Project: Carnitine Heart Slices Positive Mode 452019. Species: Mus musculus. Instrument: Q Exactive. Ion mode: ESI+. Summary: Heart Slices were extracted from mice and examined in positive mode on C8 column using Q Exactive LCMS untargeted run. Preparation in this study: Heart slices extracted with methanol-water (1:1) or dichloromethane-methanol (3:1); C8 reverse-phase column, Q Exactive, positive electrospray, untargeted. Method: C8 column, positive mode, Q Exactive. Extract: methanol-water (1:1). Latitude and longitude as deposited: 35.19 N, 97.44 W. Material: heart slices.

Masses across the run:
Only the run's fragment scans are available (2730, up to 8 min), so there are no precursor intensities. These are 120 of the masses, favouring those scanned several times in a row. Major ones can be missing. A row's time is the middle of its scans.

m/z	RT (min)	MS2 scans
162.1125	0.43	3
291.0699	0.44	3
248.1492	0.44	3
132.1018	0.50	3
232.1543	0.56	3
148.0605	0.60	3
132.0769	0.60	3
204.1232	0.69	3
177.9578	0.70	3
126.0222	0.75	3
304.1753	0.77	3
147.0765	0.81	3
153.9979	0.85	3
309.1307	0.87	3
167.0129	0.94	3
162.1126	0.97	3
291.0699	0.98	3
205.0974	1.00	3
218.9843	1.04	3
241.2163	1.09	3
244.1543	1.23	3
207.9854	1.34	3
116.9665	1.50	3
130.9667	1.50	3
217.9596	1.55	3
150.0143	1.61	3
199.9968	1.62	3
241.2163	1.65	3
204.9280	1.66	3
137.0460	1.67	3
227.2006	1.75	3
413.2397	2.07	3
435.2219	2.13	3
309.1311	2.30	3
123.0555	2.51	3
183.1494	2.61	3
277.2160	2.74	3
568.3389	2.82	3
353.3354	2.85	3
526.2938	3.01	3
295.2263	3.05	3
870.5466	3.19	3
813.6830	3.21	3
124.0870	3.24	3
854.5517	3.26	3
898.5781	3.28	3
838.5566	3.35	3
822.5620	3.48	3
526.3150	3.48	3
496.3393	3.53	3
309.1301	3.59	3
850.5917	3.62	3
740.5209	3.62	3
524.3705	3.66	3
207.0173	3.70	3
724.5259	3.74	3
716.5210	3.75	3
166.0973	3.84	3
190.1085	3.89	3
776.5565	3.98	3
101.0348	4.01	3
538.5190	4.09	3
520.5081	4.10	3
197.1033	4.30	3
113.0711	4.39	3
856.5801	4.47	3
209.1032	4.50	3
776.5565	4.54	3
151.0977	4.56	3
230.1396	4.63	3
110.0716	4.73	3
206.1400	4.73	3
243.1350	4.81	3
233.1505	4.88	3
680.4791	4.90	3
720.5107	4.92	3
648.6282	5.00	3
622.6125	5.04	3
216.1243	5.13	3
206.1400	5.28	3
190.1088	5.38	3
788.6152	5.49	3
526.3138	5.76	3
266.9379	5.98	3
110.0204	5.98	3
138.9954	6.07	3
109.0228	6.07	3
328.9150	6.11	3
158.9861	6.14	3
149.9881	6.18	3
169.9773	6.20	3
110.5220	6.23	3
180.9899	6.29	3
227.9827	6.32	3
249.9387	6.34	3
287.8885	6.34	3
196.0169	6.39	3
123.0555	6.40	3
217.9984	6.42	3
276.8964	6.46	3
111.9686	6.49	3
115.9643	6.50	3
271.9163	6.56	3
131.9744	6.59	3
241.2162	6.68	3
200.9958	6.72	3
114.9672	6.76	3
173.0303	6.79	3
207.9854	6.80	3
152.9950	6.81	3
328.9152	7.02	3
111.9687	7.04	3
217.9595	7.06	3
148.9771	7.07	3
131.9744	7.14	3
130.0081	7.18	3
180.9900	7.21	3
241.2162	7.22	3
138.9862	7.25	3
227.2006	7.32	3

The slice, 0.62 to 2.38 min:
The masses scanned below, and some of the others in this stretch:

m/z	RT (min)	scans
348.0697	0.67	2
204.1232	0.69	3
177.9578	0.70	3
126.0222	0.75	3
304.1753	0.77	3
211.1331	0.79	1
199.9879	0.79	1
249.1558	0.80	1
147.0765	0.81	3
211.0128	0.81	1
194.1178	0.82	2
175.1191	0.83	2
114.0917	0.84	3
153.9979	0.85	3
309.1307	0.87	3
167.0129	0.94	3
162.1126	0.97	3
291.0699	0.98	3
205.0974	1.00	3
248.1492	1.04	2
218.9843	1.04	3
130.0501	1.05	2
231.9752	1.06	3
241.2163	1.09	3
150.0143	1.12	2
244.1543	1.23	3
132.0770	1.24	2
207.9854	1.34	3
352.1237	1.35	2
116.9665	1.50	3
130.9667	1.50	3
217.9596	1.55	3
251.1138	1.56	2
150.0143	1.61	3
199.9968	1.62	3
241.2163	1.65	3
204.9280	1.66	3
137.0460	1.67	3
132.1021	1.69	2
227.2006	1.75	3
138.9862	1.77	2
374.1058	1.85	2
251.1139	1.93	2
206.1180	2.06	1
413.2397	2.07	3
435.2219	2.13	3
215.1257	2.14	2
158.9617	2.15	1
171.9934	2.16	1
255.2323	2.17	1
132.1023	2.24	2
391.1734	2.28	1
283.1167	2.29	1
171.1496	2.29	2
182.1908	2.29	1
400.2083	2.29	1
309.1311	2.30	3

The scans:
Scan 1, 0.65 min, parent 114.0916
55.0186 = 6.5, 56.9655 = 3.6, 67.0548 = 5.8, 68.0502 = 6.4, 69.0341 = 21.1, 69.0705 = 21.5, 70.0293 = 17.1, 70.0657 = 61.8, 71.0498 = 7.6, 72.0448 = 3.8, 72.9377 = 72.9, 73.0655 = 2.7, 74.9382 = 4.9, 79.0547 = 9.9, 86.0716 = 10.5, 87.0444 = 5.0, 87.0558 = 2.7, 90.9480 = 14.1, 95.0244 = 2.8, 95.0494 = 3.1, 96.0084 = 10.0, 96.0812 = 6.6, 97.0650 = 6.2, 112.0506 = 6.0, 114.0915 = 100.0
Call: Ion C6H12NO+, likely [M+H]+ of C6H11NO; structure open. Confidence 0.82.
Ranked candidates:
- 0.27 Caprolactam, OC1=NCCCCC1 as [M+H]+
- 0.04 Aminocaproic acid, NCCCCCC(=O)O as [M+H-H2O]+
- 0.69 something else

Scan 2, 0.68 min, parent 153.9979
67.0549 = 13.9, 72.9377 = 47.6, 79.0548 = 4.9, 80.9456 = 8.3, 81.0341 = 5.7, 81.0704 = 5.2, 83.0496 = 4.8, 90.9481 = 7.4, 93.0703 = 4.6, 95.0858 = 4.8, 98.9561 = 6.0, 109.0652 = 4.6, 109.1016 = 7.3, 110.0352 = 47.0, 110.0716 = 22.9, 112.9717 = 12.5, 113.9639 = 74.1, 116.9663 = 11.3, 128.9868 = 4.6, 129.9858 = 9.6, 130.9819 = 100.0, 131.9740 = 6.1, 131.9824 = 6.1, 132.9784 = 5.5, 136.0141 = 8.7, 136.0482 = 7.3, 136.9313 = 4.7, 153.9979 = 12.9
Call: Reads as inorganic or metal-containing ion. This scan alone may not settle the call. Confidence 0.78.

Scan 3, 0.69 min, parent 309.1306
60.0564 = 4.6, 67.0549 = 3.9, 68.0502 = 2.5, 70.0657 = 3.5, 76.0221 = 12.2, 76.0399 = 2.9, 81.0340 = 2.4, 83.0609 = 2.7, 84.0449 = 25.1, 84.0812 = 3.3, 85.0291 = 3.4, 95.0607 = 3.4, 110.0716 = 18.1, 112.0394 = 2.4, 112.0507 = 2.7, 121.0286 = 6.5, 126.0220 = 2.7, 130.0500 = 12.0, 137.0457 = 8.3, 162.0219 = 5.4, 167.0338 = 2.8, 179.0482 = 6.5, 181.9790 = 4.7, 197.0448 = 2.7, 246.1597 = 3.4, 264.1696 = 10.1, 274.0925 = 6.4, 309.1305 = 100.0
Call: Fragments with one fitting formula: 130.0500 C5H8NO3+, 110.0716 C5H8N3+, 84.0449 C4H6NO+, 70.0657 C4H8N+, 67.0549 C5H7+. Often a marker: 110.0716 (histidine immonium), 84.0449 (glutamate or glutamine fragment); isomers are possible.

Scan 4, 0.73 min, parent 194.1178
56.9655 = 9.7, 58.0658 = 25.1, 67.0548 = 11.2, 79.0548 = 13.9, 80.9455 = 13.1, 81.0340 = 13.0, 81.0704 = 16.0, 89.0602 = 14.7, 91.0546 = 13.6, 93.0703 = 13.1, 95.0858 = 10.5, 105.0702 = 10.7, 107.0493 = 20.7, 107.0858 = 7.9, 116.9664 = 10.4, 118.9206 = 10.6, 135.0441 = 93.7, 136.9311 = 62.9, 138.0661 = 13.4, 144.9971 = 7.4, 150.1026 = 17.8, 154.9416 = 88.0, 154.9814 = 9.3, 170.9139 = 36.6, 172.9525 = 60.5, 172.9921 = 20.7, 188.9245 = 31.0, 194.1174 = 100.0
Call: Ion C11H16NO2+, likely [M+H]+ of C11H15NO2; structure open.

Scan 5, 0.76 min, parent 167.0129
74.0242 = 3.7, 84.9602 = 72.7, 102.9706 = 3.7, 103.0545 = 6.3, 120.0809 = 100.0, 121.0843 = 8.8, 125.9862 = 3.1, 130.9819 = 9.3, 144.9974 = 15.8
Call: Probably not a sample metabolite as such: calcium adduct ion, CaC5H7N2O2+. This scan alone may not settle the call. Confidence 0.84.

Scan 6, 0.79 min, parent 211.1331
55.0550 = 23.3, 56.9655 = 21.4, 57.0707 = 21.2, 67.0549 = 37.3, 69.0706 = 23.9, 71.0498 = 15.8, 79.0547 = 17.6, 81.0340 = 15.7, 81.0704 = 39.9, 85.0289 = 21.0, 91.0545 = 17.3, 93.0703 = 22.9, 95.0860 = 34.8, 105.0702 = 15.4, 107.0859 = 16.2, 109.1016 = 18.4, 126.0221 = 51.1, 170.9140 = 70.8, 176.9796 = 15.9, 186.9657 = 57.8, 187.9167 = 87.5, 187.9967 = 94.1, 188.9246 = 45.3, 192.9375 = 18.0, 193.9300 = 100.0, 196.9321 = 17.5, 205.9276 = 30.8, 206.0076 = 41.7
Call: Fragments with one fitting formula: 95.0860 C7H11+, 81.0704 C6H9+, 69.0706 C5H9+, 67.0549 C5H7+, 55.0550 C4H7+.

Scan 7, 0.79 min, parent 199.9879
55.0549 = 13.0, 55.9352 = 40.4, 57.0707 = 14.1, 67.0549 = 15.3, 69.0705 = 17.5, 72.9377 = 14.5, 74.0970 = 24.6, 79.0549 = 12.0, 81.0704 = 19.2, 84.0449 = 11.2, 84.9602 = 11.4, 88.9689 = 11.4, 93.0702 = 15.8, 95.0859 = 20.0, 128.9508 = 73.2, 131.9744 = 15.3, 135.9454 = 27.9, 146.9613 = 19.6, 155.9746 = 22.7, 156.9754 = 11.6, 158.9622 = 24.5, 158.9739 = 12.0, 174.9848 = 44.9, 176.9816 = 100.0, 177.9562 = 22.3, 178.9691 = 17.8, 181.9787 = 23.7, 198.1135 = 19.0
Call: Reads as inorganic or metal-containing ion. Confidence 0.80.

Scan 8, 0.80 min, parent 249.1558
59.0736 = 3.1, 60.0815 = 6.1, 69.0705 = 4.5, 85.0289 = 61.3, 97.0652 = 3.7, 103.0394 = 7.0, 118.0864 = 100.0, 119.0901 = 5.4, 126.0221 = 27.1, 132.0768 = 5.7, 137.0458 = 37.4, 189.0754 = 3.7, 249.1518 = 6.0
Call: Fragments with one fitting formula: 118.0864 C5H12NO2+, 60.0815 C3H10N+.

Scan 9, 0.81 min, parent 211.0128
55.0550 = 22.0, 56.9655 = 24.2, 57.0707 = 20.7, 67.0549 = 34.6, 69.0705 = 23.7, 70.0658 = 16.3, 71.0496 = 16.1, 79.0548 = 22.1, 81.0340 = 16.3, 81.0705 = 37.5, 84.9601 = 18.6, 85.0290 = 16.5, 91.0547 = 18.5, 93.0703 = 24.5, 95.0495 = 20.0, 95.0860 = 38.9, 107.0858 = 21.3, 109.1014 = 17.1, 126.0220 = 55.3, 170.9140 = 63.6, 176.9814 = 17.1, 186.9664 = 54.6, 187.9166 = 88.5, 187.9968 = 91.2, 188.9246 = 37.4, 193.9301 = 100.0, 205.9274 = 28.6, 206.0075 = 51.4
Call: No confident match or formula.

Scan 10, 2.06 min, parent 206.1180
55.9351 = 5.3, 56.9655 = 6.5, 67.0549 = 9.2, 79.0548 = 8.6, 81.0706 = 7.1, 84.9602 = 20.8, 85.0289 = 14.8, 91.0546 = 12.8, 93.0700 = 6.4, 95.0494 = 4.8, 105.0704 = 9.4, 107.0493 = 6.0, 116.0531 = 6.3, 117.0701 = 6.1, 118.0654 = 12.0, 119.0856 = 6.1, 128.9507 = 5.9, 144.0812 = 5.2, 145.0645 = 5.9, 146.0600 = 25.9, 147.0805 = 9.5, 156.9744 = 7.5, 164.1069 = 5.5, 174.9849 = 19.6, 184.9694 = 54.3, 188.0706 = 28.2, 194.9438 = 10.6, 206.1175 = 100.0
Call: Best ion formula, uncertain: C12H16NO2+.

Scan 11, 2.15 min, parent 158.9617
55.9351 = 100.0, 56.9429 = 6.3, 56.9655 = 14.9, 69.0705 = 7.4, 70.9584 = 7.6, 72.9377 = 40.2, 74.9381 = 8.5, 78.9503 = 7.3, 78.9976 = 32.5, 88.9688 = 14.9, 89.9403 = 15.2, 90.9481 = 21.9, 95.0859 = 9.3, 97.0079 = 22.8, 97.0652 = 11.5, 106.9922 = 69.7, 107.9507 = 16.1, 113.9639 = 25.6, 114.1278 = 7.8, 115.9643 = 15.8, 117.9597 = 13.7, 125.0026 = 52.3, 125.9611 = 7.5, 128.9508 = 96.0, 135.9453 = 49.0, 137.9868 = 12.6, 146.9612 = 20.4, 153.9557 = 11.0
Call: Reads as salt cluster ion. Confidence 0.80.

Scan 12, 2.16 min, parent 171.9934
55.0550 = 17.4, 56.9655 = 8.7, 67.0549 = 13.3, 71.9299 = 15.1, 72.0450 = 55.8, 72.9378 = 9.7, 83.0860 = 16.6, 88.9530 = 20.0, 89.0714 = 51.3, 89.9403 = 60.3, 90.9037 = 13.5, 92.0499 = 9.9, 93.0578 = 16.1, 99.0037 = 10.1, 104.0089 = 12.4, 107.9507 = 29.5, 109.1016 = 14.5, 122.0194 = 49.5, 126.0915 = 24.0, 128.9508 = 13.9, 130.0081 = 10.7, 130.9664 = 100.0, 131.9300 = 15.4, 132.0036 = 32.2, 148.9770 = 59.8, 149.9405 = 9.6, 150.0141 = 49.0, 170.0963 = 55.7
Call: Reads as inorganic or metal-containing ion. This scan alone may not settle the call. Confidence 0.78.

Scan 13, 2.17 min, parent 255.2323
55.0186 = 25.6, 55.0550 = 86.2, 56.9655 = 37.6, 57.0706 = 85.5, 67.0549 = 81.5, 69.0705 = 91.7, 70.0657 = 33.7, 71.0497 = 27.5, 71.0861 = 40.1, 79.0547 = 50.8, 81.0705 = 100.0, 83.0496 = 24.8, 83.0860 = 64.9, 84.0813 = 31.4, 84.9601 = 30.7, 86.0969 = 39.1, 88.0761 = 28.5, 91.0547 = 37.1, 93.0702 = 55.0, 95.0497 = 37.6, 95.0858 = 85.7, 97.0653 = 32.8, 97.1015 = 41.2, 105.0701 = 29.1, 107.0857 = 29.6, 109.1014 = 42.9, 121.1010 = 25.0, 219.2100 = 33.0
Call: Fragments with one fitting formula: 95.0858 C7H11+, 81.0705 C6H9+, 69.0705 C5H9+, 57.0706 C4H9+, 55.0550 C4H7+.

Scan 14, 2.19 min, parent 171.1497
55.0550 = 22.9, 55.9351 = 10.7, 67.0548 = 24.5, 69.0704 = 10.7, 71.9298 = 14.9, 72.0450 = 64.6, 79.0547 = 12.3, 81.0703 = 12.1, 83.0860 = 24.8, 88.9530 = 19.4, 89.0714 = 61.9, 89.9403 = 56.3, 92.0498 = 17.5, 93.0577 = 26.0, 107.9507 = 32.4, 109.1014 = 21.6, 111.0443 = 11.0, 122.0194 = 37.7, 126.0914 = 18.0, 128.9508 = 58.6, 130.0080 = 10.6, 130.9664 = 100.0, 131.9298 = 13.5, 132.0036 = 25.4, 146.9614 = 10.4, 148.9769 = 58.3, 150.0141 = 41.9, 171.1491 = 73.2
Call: Best ion formula, uncertain: C9H19N2O+. This scan alone may not settle the call.

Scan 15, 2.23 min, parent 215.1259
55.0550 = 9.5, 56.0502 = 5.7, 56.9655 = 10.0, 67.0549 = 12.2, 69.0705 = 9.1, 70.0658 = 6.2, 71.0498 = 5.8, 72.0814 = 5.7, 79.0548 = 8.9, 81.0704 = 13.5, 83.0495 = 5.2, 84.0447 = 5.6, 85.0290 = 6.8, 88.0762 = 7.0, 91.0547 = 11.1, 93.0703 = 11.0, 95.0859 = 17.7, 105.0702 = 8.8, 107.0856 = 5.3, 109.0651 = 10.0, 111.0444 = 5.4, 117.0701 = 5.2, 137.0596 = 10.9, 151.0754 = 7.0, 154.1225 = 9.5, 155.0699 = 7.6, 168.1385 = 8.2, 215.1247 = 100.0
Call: Fragments with one fitting formula: 72.0814 C4H10N+, 70.0658 C4H8N+, 56.0502 C3H6N+. Often a marker: 70.0658 (proline immonium); isomers are possible.

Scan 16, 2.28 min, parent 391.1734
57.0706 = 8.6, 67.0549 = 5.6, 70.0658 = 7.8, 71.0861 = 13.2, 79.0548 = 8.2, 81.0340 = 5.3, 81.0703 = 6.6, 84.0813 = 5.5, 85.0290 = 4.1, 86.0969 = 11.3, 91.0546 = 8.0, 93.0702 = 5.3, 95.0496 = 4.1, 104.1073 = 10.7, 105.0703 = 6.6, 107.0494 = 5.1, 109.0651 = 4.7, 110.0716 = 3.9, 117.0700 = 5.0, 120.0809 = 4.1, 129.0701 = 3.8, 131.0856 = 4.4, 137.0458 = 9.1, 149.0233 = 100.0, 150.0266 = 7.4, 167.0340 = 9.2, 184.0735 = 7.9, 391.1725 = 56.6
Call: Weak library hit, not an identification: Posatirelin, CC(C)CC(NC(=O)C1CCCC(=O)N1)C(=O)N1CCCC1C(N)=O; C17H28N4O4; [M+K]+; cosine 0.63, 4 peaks. Fragments with one fitting formula: 104.1073 C5H14NO+, 86.0969 C5H12N+, 79.0548 C6H7+, 71.0861 C5H11+, 57.0706 C4H9+.

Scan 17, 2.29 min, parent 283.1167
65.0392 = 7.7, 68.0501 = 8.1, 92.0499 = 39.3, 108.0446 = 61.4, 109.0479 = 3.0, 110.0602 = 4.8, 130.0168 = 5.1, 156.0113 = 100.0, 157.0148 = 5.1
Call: Fragments with one fitting formula: 108.0446 C6H6NO+, 92.0499 C6H6N+, 68.0501 C4H6N+, 65.0392 C5H5+.

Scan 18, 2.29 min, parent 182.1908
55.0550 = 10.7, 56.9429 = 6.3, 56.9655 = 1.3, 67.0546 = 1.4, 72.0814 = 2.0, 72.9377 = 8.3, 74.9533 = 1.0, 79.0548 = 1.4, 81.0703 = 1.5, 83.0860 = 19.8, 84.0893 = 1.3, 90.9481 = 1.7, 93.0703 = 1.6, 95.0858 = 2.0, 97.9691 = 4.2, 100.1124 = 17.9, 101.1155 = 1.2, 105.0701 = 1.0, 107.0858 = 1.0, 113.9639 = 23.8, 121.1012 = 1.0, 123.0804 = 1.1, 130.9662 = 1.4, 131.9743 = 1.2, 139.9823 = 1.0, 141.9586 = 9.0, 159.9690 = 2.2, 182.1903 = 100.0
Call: Ion formula C12H24N+; adduct and structure open.

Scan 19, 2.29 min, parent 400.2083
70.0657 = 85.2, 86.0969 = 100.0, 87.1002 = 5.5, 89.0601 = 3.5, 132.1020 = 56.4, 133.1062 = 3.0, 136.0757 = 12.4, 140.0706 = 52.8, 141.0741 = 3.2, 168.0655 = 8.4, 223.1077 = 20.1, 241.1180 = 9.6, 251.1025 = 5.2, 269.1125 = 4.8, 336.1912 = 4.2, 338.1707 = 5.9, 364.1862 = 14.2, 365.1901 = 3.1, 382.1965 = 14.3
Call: Tentative formulas, best first: C18H30N3O7+ 0.14. Fragments with one fitting formula: 86.0969 C5H12N+, 70.0657 C4H8N+. Often a marker: 70.0657 (proline immonium); isomers are possible.

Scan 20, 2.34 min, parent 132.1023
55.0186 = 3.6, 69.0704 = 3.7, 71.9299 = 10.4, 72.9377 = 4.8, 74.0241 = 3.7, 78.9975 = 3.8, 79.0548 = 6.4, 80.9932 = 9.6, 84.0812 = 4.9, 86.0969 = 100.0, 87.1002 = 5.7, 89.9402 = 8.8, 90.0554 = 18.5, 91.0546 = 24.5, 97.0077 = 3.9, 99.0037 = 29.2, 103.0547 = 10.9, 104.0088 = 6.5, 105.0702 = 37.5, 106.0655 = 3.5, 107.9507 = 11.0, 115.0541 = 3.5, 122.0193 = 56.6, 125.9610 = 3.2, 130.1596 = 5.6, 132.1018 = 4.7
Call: Ion C6H14NO2+, likely [M+H]+ of C6H13NO2; structure open. Much of the strong signal is not assigned to this ion.

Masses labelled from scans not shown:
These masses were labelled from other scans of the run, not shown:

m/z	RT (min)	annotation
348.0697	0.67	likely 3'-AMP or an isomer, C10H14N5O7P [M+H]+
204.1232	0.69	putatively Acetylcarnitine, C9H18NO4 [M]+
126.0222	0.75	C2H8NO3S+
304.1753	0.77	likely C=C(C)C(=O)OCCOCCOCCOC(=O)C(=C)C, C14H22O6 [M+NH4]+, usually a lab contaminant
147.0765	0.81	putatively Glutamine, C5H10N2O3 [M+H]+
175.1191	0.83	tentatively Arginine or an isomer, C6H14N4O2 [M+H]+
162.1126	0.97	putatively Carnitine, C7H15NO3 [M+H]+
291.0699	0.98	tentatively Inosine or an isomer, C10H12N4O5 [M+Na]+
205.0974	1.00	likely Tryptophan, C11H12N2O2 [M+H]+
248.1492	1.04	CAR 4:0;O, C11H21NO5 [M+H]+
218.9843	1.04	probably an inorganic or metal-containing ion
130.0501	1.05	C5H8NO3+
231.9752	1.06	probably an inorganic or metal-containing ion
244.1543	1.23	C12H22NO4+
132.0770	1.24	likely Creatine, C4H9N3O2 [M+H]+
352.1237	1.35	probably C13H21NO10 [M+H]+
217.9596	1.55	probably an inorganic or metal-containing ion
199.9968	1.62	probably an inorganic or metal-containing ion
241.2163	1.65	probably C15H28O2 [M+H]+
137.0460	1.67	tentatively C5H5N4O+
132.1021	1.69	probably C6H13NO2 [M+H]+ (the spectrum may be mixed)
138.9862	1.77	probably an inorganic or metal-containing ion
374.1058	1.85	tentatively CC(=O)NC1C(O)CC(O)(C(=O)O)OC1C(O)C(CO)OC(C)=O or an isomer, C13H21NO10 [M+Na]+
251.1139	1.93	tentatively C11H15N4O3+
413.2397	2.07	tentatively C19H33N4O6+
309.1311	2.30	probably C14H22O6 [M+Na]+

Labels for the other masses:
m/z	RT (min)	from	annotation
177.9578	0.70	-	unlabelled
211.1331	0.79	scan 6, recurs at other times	unlabelled (perhaps background, or a peak's tail)
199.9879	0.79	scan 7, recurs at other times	probably an inorganic or metal-containing ion (perhaps background, or a peak's tail)
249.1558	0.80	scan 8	unlabelled
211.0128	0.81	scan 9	unlabelled
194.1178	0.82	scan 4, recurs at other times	probably C11H15NO2 [M+H]+ (perhaps background, or a peak's tail)
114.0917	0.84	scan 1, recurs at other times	probably C6H11NO [M+H]+ (perhaps background, or a peak's tail)
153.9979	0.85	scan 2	probably an inorganic or metal-containing ion
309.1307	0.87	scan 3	unlabelled
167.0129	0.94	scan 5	probably a calcium adduct ion
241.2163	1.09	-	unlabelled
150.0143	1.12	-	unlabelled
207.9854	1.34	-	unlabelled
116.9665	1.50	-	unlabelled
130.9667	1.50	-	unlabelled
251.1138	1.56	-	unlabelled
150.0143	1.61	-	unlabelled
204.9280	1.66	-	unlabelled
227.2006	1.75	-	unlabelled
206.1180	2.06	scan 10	tentatively C12H16NO2+
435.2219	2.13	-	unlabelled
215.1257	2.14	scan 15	unlabelled
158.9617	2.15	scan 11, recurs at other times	probably a salt cluster ion (perhaps background, or a peak's tail)
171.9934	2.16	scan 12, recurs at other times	probably an inorganic or metal-containing ion (perhaps background, or a peak's tail)
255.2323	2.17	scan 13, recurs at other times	unlabelled (perhaps background, or a peak's tail)
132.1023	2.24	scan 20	probably C6H13NO2 [M+H]+ (the spectrum may be mixed)
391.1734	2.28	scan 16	unlabelled
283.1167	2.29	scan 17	unlabelled
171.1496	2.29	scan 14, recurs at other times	tentatively C9H19N2O+ (perhaps background, or a peak's tail)
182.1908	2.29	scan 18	probably C12H24N+
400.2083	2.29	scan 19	unlabelled